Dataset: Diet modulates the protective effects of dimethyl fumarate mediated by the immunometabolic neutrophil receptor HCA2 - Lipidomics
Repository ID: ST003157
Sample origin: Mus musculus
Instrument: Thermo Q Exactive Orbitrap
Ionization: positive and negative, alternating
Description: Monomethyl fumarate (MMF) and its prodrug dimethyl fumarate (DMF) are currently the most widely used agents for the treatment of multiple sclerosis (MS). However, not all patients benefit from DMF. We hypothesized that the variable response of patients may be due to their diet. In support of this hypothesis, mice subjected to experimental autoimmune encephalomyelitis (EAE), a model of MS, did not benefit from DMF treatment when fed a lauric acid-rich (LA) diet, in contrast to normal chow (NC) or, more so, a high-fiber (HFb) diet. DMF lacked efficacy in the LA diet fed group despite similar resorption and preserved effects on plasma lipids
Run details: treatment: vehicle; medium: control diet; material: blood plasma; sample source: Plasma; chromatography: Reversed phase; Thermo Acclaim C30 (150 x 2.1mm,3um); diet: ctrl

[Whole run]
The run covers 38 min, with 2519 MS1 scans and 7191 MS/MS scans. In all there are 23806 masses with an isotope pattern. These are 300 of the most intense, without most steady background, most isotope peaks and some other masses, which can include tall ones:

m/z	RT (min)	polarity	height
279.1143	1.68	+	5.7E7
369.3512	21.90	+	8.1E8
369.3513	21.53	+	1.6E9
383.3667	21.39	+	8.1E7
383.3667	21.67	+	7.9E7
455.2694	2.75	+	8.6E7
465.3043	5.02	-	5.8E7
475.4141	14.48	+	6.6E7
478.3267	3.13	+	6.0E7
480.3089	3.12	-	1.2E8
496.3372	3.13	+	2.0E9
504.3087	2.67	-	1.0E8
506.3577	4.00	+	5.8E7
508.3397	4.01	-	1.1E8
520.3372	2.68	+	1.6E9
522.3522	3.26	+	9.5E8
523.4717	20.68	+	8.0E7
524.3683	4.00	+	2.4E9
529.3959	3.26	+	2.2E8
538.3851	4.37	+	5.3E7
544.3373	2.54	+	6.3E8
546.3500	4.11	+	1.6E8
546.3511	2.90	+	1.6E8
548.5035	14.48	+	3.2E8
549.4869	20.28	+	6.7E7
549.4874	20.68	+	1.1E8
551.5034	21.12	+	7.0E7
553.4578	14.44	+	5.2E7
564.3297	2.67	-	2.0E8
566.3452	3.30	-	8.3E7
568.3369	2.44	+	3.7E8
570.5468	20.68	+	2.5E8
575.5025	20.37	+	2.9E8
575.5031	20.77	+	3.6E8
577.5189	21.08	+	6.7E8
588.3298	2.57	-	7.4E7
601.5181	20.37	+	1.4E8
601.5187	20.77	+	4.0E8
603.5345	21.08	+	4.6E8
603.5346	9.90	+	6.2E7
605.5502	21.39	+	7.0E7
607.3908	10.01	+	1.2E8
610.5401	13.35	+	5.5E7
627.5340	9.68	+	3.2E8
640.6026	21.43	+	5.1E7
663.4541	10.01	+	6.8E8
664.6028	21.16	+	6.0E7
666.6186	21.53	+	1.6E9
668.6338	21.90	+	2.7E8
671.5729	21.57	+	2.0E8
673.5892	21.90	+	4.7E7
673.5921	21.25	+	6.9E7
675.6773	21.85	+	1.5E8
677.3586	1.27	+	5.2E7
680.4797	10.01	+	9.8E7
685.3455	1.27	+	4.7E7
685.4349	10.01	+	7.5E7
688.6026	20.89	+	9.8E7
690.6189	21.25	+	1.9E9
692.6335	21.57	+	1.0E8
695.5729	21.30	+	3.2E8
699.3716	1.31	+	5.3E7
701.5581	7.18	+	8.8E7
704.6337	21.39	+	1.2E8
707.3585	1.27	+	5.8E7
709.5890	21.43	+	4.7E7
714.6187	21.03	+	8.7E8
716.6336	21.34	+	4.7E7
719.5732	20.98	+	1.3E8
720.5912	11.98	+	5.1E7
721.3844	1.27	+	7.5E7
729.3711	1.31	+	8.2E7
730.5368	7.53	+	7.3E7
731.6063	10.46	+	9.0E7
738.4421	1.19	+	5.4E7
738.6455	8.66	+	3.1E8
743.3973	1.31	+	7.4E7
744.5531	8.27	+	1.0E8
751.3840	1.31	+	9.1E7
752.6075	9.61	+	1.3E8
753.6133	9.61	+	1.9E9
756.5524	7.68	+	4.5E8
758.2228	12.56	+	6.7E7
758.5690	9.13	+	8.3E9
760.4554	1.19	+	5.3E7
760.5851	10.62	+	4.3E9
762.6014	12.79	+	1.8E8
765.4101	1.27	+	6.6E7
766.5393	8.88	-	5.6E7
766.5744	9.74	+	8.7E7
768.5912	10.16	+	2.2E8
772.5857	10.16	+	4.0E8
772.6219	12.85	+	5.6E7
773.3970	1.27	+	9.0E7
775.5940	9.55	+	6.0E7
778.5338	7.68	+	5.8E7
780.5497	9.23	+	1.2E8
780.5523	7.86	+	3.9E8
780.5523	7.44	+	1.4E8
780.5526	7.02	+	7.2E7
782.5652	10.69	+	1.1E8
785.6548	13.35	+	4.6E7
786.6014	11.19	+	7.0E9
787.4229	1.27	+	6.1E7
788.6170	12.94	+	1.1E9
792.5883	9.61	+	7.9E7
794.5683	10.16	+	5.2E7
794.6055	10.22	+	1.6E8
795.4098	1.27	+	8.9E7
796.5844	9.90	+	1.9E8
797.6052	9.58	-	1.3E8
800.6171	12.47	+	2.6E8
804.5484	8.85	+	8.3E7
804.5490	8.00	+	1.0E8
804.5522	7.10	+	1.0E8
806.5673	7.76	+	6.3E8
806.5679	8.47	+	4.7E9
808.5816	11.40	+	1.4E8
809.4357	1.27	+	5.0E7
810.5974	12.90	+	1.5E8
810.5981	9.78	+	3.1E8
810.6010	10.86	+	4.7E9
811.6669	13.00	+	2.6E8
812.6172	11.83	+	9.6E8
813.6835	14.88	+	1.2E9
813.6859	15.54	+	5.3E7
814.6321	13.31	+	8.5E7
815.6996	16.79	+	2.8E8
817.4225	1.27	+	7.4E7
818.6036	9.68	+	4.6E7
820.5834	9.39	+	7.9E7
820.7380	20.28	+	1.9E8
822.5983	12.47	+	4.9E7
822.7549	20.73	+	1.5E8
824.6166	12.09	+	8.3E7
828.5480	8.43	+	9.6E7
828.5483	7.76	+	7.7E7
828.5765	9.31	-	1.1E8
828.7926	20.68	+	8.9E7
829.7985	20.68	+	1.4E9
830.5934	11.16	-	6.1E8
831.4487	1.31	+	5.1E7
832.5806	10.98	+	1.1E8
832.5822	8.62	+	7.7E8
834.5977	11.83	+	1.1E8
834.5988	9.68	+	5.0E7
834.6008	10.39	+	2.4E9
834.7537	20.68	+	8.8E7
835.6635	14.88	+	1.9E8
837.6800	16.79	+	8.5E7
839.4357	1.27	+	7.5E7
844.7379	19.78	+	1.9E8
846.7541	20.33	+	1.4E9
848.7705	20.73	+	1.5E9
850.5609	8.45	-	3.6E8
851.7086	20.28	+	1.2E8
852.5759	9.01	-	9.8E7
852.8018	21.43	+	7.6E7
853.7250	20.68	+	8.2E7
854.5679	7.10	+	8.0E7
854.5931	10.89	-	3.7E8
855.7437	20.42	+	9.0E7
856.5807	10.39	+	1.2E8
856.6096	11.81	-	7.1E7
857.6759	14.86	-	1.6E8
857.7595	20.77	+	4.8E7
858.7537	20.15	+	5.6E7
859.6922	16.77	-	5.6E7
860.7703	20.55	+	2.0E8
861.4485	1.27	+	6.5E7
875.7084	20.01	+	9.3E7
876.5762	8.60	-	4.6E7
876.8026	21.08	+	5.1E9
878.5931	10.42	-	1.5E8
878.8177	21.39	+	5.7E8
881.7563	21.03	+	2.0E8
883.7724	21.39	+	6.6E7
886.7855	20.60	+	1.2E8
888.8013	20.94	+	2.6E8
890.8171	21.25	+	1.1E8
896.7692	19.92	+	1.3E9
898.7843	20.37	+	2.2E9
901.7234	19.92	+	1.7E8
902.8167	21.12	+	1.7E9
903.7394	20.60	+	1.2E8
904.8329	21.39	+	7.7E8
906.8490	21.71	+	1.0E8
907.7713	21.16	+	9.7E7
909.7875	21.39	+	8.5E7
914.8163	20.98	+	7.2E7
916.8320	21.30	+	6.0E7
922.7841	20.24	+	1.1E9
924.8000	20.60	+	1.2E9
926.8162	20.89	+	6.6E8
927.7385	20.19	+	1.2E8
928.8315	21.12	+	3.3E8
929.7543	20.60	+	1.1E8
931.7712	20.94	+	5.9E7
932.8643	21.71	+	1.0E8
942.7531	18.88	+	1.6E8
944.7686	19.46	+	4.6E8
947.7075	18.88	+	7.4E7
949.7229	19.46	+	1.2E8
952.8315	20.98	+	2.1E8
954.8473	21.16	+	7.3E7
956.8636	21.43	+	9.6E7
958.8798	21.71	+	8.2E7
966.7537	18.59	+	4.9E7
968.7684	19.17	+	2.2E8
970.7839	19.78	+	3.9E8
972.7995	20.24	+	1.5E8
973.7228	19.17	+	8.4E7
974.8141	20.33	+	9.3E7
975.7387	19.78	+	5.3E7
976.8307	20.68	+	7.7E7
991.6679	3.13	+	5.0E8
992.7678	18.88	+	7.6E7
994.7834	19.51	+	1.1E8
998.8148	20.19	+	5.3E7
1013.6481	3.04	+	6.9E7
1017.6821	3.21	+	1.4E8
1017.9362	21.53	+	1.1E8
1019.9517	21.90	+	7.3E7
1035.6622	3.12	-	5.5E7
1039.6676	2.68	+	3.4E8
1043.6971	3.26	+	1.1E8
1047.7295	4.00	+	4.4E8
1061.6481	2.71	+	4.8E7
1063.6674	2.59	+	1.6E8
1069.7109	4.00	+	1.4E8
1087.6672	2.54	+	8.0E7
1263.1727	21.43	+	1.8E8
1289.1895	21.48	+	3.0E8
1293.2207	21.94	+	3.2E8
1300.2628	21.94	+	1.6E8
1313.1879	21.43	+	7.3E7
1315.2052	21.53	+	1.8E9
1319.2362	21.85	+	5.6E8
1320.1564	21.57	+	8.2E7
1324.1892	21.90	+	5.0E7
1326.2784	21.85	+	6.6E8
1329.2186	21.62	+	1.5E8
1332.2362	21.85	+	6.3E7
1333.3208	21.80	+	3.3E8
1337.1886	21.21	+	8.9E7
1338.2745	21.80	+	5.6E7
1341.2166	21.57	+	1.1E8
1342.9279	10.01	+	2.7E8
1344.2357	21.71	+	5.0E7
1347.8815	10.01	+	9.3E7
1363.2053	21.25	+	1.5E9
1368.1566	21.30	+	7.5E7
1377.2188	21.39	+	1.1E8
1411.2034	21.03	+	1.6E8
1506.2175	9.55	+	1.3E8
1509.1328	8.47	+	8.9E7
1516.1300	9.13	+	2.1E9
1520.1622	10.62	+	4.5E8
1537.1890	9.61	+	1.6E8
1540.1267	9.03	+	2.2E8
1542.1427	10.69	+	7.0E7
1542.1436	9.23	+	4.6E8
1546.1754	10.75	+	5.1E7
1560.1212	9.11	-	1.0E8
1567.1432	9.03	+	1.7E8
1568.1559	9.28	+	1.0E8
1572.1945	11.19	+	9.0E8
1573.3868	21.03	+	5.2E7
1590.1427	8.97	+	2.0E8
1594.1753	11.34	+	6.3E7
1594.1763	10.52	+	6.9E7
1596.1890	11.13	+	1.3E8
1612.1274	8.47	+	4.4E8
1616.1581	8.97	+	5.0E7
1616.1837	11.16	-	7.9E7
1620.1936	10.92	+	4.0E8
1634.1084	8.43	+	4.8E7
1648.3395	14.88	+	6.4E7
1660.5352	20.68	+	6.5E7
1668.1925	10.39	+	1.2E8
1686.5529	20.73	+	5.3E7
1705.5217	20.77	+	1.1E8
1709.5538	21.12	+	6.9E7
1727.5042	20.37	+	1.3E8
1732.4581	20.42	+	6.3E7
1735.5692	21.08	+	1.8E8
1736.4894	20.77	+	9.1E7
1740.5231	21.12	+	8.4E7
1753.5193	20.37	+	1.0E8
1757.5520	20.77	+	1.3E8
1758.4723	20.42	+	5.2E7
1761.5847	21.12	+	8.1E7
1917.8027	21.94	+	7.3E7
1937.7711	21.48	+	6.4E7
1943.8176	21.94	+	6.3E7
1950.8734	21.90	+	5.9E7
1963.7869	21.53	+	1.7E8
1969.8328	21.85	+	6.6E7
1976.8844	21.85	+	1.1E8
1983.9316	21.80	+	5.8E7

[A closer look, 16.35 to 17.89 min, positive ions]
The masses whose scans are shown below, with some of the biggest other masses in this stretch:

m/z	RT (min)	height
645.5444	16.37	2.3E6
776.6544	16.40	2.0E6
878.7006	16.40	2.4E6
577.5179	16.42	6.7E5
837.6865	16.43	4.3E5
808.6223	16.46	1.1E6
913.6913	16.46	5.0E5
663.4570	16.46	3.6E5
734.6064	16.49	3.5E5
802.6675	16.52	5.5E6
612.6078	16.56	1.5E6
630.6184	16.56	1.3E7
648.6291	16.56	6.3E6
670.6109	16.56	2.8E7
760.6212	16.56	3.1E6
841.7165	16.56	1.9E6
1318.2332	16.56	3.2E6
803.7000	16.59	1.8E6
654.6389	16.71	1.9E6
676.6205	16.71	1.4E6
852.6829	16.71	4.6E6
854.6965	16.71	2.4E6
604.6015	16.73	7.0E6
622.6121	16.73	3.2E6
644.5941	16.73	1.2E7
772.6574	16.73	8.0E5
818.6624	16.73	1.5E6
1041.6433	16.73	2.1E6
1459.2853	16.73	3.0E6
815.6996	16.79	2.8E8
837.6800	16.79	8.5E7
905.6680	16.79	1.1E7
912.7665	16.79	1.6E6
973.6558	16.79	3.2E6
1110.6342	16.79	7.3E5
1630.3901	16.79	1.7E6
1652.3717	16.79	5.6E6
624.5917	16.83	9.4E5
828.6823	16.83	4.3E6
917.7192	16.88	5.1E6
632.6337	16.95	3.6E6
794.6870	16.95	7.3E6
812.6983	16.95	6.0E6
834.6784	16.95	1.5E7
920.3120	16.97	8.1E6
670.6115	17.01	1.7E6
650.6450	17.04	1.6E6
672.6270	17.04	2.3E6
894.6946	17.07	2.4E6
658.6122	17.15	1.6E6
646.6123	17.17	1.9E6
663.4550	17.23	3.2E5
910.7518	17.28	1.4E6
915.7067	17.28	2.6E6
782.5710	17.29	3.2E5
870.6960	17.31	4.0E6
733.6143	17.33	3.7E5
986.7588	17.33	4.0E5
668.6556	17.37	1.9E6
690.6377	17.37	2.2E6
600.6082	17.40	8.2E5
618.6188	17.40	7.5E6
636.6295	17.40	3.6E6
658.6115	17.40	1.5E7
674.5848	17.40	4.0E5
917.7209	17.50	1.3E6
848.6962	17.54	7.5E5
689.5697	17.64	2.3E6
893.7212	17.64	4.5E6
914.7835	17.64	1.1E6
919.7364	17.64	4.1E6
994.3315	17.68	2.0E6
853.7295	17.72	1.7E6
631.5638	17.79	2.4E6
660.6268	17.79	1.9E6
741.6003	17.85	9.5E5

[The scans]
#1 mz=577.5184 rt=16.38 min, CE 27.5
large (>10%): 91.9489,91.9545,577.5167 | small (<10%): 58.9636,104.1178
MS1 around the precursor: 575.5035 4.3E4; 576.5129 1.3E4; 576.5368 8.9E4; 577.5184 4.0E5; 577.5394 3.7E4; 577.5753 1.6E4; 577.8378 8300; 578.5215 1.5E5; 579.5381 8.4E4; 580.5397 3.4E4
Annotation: Likely inorganic or metal-containing ion. Estimated probability 0.65.

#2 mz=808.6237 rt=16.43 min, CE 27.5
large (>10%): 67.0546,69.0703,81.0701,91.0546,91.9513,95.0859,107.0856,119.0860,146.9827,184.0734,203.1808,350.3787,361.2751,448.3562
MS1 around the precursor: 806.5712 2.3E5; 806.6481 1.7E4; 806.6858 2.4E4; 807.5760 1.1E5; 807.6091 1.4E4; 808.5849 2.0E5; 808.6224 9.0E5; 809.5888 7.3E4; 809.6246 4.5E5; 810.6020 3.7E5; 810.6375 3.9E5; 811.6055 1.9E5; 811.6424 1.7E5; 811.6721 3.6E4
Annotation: Ion formula probably C47H87NO7P+. Estimated probability 0.61.
Peaks:
67.0546: C5H7+
69.0703: C5H9+
81.0701: C6H9+
91.0546: C7H7+
95.0859: C7H11+
107.0856: C8H11+
119.0860: C9H11+
184.0734: C5H15NO4P+
203.1808: C15H23+
350.3787: C24H48N+
361.2751: C23H37O3+
448.3562: C24H51NO4P+

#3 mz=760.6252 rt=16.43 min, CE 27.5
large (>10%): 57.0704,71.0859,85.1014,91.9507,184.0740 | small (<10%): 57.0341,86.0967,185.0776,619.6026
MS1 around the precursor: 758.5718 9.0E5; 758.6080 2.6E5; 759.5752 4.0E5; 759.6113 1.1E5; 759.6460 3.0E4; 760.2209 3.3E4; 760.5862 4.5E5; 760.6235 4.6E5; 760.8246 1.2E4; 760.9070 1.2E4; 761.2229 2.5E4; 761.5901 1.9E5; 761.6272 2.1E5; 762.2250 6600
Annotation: Composition C43H87NO7P+; not identified further. This scan alone may not settle the call. Estimated probability 0.93. The spectrum may be mixed.
Peaks:
57.0341: C3H5O+
57.0704: C4H9+
71.0859: C5H11+
85.1014: C6H13+
86.0967: C5H12N+
184.0740: C5H15NO4P+
619.6026: C41H79O3+

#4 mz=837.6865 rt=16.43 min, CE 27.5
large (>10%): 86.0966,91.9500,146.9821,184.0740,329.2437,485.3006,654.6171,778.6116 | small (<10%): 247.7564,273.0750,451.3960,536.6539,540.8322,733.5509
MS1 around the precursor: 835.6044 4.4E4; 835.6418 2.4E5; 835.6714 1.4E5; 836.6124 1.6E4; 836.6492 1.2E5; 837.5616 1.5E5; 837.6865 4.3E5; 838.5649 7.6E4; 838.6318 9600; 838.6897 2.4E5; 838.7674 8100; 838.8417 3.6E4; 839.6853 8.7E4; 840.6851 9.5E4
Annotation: Likely the lipid SM 42:1;O2 (C47H95N2O6P, [M+Na]+). Estimated probability 0.78.
Peaks:
86.0966: C5H12N+
146.9821: C2H5NaO4P+
485.3006: C24H47NaO6P+
778.6116: C44H86NNaO6P+ (C3H9N lost)

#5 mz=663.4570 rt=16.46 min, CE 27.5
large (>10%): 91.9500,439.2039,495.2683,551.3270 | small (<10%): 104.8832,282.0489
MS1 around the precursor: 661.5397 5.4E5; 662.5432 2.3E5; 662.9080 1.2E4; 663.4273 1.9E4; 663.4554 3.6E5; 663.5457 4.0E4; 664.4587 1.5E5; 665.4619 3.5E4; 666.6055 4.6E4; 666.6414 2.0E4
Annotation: Likely Tris(2,4-di-tert-butylphenyl)phosphate, CC(C)(C)c1ccc(OP(=O)(Oc2ccc(C(C)(C)C)cc2C(C)(C)C)Oc2ccc(C(C)(C)C)cc2C(C)(C)C)c(C(C)(C)C)c1 or a close isomer (C42H63O4P, [M+H]+). Estimated probability 0.87.
Candidates for C42H63O4P [M+H]+, with the chance of each:
Tris(2,4-di-tert-butylphenyl)phosphate, CC(C)(C)c1ccc(OP(=O)(Oc2ccc(C(C)(C)C)cc2C(C)(C)C)Oc2ccc(C(C)(C)C)cc2C(C)(C)C)c(C(C)(C)C)c1 38%
tris(3,5-ditert-butylphenyl) phosphate, CC(C)(C)c1cc(OP(=O)(Oc2cc(C(C)(C)C)cc(C(C)(C)C)c2)Oc2cc(C(C)(C)C)cc(C(C)(C)C)c2)cc(C(C)(C)C)c1 4%
something else 58%
Peaks:
439.2039: C26H32O4P+
495.2683: C30H40O4P+
551.3270: C34H48O4P+

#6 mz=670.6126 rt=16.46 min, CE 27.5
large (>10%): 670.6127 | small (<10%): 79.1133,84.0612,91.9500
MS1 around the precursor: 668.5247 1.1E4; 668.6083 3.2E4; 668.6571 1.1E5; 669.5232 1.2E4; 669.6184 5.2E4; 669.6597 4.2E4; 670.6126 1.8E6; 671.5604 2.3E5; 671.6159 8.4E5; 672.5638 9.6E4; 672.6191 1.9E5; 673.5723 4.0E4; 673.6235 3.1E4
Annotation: Composition C42H81NNaO3+; not identified further. Another ion of the same compound would help confirm this.

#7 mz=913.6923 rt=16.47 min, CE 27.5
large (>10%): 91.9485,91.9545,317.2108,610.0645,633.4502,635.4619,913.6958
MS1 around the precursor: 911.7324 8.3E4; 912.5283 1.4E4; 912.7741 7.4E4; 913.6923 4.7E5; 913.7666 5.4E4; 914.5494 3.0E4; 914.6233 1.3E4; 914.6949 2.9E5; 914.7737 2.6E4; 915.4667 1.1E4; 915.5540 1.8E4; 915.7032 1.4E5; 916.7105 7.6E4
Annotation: Ion formula probably C57H94NaO7+. Estimated probability 0.83. Class: Glycerolipids.
Peaks:
635.4619: C39H64NaO5+
913.6958: C57H94NaO7+ precursor

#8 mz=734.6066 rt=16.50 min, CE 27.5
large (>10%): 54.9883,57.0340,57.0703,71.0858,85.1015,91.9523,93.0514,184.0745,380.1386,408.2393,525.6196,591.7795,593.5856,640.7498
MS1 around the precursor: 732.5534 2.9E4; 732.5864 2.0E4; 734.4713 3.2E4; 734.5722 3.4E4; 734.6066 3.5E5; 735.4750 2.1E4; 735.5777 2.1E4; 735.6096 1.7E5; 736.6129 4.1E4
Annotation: Ion formula probably C41H85NO7P+. Estimated probability 0.83.
Peaks:
57.0340: C3H5O+
57.0703: C4H9+
71.0858: C5H11+
85.1015: C6H13+
184.0745: C5H15NO4P+
593.5856: C39H77O3+

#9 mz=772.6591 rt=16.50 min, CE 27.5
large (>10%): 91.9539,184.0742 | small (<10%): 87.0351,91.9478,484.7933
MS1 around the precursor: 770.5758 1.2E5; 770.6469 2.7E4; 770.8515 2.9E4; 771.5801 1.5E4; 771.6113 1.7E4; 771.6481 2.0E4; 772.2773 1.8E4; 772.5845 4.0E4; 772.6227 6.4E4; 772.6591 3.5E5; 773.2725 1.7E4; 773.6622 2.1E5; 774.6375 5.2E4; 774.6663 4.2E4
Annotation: Tentatively the lipid PE O-40:0 (C45H92NO7P, [M+H-H2O]+). Estimated probability 0.58.
Peaks:
184.0742: C5H15NO4P+

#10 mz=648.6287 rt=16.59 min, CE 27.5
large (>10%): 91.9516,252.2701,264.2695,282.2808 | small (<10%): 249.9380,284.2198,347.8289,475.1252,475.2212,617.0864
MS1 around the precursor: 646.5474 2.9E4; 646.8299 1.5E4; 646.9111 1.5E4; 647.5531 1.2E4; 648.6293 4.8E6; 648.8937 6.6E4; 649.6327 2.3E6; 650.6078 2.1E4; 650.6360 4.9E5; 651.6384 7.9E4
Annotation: Appears at about the same time as scan 6, and the two masses fit one molecule, C42H81NO3, as [M+Na]+ there and [M+H]+ here. [M+H]+ of Cer 18:1;O2/24:1, C42H81NO3 (rule-based lipid annotation).
Peaks:
252.2701: C17H34N+
264.2695: C18H34N+
282.2808: C18H36NO+

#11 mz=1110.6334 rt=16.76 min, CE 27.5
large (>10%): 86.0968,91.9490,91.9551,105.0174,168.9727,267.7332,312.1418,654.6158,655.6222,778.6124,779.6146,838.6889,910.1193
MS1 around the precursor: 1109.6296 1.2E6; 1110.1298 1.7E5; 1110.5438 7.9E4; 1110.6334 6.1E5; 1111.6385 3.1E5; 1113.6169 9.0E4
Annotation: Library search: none. No confident formula. Low-mass fragments fit 105.0174 C3H5O4+, 86.0968 C5H12N+.

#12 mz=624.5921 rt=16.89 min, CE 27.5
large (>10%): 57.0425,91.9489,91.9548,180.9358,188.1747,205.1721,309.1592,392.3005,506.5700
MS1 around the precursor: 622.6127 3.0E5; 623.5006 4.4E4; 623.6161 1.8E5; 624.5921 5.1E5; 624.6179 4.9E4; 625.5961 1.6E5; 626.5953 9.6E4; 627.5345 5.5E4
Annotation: Ion formula probably C39H78NO4+. Some main peaks are unassigned, so the spectrum may be mixed.

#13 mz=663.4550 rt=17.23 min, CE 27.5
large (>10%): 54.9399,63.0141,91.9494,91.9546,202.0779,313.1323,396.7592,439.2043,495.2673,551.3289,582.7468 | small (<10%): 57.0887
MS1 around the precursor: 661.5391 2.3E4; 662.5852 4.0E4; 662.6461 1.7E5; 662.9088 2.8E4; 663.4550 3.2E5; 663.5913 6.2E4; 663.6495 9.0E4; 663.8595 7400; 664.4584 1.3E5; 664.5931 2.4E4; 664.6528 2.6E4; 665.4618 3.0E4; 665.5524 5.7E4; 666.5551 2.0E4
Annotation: Likely Tris(2,4-di-tert-butylphenyl)phosphate, CC(C)(C)c1ccc(OP(=O)(Oc2ccc(C(C)(C)C)cc2C(C)(C)C)Oc2ccc(C(C)(C)C)cc2C(C)(C)C)c(C(C)(C)C)c1 (C42H63O4P, [M+H]+). This scan alone may not settle the call. Estimated probability 0.74.
Candidates for C42H63O4P [M+H]+, with the chance of each:
Tris(2,4-di-tert-butylphenyl)phosphate, CC(C)(C)c1ccc(OP(=O)(Oc2ccc(C(C)(C)C)cc2C(C)(C)C)Oc2ccc(C(C)(C)C)cc2C(C)(C)C)c(C(C)(C)C)c1 74%
tris(3,5-ditert-butylphenyl) phosphate, CC(C)(C)c1cc(OP(=O)(Oc2cc(C(C)(C)C)cc(C(C)(C)C)c2)Oc2cc(C(C)(C)C)cc(C(C)(C)C)c2)cc(C(C)(C)C)c1 4%
something else 22%
Peaks:
202.0779: C16H10+•
439.2043: C26H32O4P+
495.2673: C30H40O4P+
551.3289: C34H48O4P+

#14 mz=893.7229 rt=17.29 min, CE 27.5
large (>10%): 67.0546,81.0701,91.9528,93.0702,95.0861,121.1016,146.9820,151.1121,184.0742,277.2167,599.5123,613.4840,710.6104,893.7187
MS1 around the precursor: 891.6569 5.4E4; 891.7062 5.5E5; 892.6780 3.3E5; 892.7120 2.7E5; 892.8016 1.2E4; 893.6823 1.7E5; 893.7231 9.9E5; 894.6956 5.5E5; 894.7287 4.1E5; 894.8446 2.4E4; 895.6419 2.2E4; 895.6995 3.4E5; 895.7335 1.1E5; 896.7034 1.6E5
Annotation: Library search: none. No confident formula. Low-mass fragments fit 121.1016 C9H13+, 95.0861 C7H11+, 93.0702 C7H9+, 81.0701 C6H9+, 67.0546 C5H7+.

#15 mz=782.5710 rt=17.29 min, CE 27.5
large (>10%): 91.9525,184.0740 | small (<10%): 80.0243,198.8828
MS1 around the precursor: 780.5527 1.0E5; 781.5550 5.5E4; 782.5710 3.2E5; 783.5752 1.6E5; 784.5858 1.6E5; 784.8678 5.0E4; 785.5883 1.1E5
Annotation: Likely formula C44H80NO8P ([M+H]+, ion C44H81NO8P+). Estimated probability 0.81.
Peaks:
184.0740: C5H15NO4P+

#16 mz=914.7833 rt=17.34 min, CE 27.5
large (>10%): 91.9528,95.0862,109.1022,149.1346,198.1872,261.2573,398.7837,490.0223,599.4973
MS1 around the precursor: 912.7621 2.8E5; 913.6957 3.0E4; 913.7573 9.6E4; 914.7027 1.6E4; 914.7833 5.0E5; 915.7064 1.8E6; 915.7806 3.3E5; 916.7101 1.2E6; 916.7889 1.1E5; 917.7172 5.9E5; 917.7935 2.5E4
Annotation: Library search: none. No confident formula. Low-mass fragments fit 109.1022 C8H13+, 95.0862 C7H11+.

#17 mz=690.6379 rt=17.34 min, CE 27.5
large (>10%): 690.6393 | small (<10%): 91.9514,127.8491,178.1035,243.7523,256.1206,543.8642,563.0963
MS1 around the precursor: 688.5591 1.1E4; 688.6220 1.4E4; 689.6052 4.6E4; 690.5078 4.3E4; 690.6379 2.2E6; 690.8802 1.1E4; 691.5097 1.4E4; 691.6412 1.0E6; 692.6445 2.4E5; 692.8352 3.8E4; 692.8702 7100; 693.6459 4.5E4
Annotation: Composition C42H85NNaO4+; not identified further. Another ion of the same compound would help confirm this.

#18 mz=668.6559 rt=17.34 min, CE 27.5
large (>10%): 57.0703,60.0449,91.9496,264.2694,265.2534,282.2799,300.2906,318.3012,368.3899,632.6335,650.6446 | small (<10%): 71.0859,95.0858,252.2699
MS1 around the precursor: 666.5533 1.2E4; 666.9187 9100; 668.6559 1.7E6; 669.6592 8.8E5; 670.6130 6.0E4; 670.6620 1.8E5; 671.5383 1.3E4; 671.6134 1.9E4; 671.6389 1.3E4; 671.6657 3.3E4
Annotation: Tentatively the lipid Cer 42:0;O3 (C42H85NO4, [M+H]+). Estimated probability 0.54.
Peaks:
57.0703: C4H9+
60.0449: C2H6NO+
71.0859: C5H11+
95.0858: C7H11+
252.2699: C17H34N+
264.2694: C18H34N+
265.2534: C18H33O+
282.2799: C18H36NO+
300.2906: C18H38NO2+
318.3012: C18H40NO3+
368.3899: C24H50NO+
632.6335: C42H82NO2+ (2 H2O lost)
650.6446: C42H84NO3+ (H2O lost)

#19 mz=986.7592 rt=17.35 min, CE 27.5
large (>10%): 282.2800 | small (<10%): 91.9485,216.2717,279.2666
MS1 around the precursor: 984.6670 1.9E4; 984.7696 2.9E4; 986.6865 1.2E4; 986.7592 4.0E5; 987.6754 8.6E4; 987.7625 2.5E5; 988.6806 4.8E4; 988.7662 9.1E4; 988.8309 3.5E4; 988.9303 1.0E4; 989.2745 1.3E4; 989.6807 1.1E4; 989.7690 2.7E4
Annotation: Ion formula probably C59H105NO8P+. This scan alone may not settle the call. Estimated probability 0.70.
Candidates for C59H104NO8P [M+H]+, with the chance of each:
CCC=CCC=CCC=CCC=CCC=CCCCC(=O)OC(COC=CCCCCCCC=CCCCCCCCC)COP(=O)(O)OCCNC(=O)CCCCCCCCCCCCCCC 7%
CCCCCC=CCC=CCC=CCC=CCCCC(=O)OC(COC=CCCCCCCC=CCC=CCCCCC)COP(=O)(O)OCCNC(=O)CCCCCCCCCCCCCCC 4%
CCC=CCC=CCC=CCC=CCC=CCCCC(=O)OC(COC=CCCCCCCCCCCC=CCCCC)COP(=O)(O)OCCNC(=O)CCCCCCCCCCCCCCC 3%
CCC=CCC=CCC=CCC=CCC=CCC=CCCCCC(=O)OC(COC=CCCCCCCCCCCCC)COP(=O)(O)OCCNC(=O)CCCCCCCCCCCCCCC 3%
CCC=CCC=CCC=CCC=CCCCCCCC(=O)OC(COC=CCCCCCCC=CCC=CCCCCC)COP(=O)(O)OCCNC(=O)CCCCCCCCCCCCCCC 3%
something else 80%
Peaks:
282.2800: C18H36NO+

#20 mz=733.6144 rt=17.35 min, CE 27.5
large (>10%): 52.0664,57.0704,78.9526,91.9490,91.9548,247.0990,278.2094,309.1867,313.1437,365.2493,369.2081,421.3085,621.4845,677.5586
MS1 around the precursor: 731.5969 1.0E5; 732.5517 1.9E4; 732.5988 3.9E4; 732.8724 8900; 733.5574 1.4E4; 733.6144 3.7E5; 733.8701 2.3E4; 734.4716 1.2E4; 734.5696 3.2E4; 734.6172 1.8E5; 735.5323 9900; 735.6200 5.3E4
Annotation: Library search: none. No confident formula. Mass differences fit C4H8 to 677.5586. Low-mass fragments fit 57.0704 C4H9+.

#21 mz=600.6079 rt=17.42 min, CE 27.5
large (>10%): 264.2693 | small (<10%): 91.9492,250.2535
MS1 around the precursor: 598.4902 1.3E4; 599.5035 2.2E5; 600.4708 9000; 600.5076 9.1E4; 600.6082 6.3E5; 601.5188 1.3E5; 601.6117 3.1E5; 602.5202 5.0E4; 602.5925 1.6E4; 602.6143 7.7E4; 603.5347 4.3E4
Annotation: Ion formula probably C41H78NO+. Another ion of the same compound would help confirm this. Estimated probability 0.60.
Peaks:
250.2535: C17H32N+
264.2693: C18H34N+

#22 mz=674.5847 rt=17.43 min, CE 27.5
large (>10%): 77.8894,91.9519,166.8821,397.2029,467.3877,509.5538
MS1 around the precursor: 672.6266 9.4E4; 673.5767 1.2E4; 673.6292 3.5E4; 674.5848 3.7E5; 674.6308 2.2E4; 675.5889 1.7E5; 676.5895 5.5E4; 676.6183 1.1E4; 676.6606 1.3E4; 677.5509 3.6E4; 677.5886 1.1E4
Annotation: Likely inorganic or metal-containing ion. Estimated probability 0.65.

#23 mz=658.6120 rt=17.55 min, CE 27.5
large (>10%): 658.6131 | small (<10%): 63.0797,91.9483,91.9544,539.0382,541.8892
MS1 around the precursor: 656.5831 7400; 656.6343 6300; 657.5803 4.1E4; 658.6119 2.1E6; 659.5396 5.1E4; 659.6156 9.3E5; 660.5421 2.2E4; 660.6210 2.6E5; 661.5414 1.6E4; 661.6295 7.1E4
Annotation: Likely inorganic or metal-containing ion. Estimated probability 0.65.

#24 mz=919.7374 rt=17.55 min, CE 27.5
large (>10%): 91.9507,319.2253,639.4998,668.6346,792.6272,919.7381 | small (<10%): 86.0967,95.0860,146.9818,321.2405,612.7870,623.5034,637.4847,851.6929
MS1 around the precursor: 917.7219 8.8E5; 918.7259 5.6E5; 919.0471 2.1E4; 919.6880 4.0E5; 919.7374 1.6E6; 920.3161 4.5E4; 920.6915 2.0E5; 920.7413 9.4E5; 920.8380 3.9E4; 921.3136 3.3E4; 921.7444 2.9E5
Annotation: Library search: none. No confident formula. Low-mass fragments fit 95.0860 C7H11+, 86.0967 C5H12N+.

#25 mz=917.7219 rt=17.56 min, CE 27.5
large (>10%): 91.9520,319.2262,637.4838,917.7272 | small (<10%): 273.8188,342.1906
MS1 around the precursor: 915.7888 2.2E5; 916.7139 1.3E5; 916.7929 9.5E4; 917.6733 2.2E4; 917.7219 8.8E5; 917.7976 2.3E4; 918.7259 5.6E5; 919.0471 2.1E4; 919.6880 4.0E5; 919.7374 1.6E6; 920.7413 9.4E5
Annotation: Ion formula probably C57H98NaO7+. Estimated probability 0.72.

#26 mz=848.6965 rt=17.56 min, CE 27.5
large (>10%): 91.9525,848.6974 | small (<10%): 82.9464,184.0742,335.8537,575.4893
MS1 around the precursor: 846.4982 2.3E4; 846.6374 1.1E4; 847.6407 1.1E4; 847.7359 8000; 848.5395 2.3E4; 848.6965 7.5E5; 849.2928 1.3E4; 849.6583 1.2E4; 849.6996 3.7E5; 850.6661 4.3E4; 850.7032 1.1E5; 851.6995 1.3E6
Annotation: Composition C49H95NNaO8+; not identified further. Another ion of the same compound would help confirm this.

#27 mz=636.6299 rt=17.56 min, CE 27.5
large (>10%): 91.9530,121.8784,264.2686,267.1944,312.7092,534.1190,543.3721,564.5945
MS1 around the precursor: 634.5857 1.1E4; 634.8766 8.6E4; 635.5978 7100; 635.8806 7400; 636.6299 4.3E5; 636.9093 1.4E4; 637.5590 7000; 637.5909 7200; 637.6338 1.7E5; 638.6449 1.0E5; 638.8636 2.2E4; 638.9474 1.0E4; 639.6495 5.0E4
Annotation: Ion formula probably C41H82NO3+. This scan alone may not settle the call. Some main peaks are unassigned, so the spectrum may be mixed.

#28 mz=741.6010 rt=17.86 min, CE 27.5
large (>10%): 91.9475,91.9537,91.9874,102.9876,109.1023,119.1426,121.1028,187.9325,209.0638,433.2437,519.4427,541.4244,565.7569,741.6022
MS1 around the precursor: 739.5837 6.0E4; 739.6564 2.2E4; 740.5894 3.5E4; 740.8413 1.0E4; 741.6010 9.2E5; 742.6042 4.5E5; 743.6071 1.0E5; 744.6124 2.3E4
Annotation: Composition C45H82NaO6+; not identified further. This scan alone may not settle the call.

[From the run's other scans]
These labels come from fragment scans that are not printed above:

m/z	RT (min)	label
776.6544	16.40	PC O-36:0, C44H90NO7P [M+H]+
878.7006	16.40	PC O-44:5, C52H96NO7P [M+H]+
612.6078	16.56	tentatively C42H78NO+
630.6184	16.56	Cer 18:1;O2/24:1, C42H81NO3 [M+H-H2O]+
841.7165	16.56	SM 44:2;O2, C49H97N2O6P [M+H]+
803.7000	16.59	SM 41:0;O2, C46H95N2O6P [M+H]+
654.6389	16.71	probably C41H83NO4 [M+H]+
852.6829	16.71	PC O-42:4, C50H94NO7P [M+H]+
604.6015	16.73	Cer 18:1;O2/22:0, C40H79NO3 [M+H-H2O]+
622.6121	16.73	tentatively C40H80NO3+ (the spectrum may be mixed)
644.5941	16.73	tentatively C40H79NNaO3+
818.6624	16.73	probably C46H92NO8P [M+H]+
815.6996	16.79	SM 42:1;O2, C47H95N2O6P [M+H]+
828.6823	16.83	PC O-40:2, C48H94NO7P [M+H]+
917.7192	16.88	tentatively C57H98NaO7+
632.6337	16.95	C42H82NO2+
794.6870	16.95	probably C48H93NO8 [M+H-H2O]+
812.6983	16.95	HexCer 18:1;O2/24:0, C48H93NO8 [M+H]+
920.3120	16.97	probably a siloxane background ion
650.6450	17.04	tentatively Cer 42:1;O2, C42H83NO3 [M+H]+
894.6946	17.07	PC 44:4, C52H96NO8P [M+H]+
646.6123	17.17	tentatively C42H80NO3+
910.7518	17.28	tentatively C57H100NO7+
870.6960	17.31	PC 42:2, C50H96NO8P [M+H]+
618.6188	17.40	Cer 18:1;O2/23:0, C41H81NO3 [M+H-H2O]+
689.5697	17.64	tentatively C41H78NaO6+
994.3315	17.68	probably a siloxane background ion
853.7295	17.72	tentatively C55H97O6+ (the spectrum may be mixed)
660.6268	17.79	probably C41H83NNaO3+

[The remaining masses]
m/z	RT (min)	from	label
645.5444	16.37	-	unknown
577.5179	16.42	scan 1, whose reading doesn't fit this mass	unknown
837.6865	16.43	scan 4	likely SM 42:1;O2, C47H95N2O6P [M+Na]+
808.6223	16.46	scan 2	tentatively C47H87NO7P+
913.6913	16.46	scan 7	tentatively C57H94NaO7+
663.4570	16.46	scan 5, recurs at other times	likely Tris(2,4-di-tert-butylphenyl)phosphate or an isomer, C42H63O4P [M+H]+, usually a lab contaminant (perhaps background, or a peak's tail)
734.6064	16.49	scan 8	tentatively C41H85NO7P+
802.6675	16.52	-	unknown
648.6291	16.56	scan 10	Cer 18:1;O2/24:1, C42H81NO3 [M+H]+
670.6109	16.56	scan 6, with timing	probably [M+Na]+ of the molecule that gives 648.6291 (Cer 18:1;O2/24:1)
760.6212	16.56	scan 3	probably C43H87NO7P+ (the spectrum may be mixed)
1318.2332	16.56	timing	probably [2M+Na]+ of the molecule that gives 648.6291 (Cer 18:1;O2/24:1)
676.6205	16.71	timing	probably [M+Na]+ of the molecule that gives 654.6389 (C41H83NO4)
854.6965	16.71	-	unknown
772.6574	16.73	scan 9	tentatively PE O-40:0, C45H92NO7P [M+H-H2O]+
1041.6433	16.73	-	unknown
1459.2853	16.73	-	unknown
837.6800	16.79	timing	probably [M+Na]+ of the molecule that gives 815.6996 (SM 42:1;O2)
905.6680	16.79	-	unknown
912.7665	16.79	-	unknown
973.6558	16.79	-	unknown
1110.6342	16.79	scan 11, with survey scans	probably an isotope peak of 1109.6311
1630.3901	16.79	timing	probably [2M+H]+ of the molecule that gives 815.6996 (SM 42:1;O2)
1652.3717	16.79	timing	probably [2M+Na]+ of the molecule that gives 815.6996 (SM 42:1;O2)
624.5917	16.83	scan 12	tentatively C39H78NO4+ (the spectrum may be mixed)
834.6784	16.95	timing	probably [M+Na]+ of the molecule that gives 812.6983 (HexCer 18:1;O2/24:0)
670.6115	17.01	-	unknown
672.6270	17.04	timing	probably [M+Na]+ of the molecule that gives 650.6450 (tentatively Cer 42:1;O2)
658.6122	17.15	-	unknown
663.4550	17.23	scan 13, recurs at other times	likely Tris(2,4-di-tert-butylphenyl)phosphate, C42H63O4P [M+H]+, usually a lab contaminant (perhaps background, or a peak's tail)
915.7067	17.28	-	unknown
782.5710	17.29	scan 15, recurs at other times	probably C44H80NO8P [M+H]+ (perhaps background, or a peak's tail)
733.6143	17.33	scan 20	unknown
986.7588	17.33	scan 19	tentatively C59H105NO8P+
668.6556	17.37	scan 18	tentatively Cer 42:0;O3, C42H85NO4 [M+H]+
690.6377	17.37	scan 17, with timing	probably [M+Na]+ of the molecule that gives 668.6556 (tentatively Cer 42:0;O3)
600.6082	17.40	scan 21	tentatively C41H78NO+
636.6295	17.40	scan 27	tentatively C41H82NO3+ (the spectrum may be mixed), which with 658.6115 and 674.5848 fits [M+H]+ of C41H81NO3
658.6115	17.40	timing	probably [M+Na]+ of the molecule that gives 636.6295 (tentatively C41H81NO3)
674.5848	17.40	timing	probably [M+K]+ of the molecule that gives 636.6295 (tentatively C41H81NO3)
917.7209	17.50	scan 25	tentatively C57H98NaO7+
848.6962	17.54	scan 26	probably C49H95NNaO8+
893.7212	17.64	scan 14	unknown
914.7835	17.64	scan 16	unknown
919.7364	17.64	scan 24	unknown
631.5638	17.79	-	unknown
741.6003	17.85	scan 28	probably C45H82NaO6+

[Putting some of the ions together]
- At 16.56 min, 3 masses probably come from one molecule, Cer 18:1;O2/24:1 (C42H81NO3): 648.6291 [M+H]+, 670.6109 [M+Na]+ and 1318.2332 [2M+Na]+.
- At 16.71 min, 2 masses probably come from one molecule, C41H83NO4: 654.6389 [M+H]+ and 676.6205 [M+Na]+.
- At 16.79 min, 4 masses probably come from one molecule, SM 42:1;O2 (C47H95N2O6P): 815.6996 [M+H]+, 837.6800 [M+Na]+, 1630.3901 [2M+H]+ and 1652.3717 [2M+Na]+.
- At 16.95 min, 2 masses probably come from one molecule, HexCer 18:1;O2/24:0 (C48H93NO8): 812.6983 [M+H]+ and 834.6784 [M+Na]+.
- At 17.04 min, 2 masses probably come from one molecule, tentatively Cer 42:1;O2 (C42H83NO3): 650.6450 [M+H]+ and 672.6270 [M+Na]+.
- At 17.37 min, 2 masses probably come from one molecule, tentatively Cer 42:0;O3 (C42H85NO4): 668.6556 [M+H]+ and 690.6377 [M+Na]+.
- At 17.40 min, 3 masses probably come from one molecule, C41H81NO3: 636.6295 [M+H]+, 658.6115 [M+Na]+ and 674.5848 [M+K]+.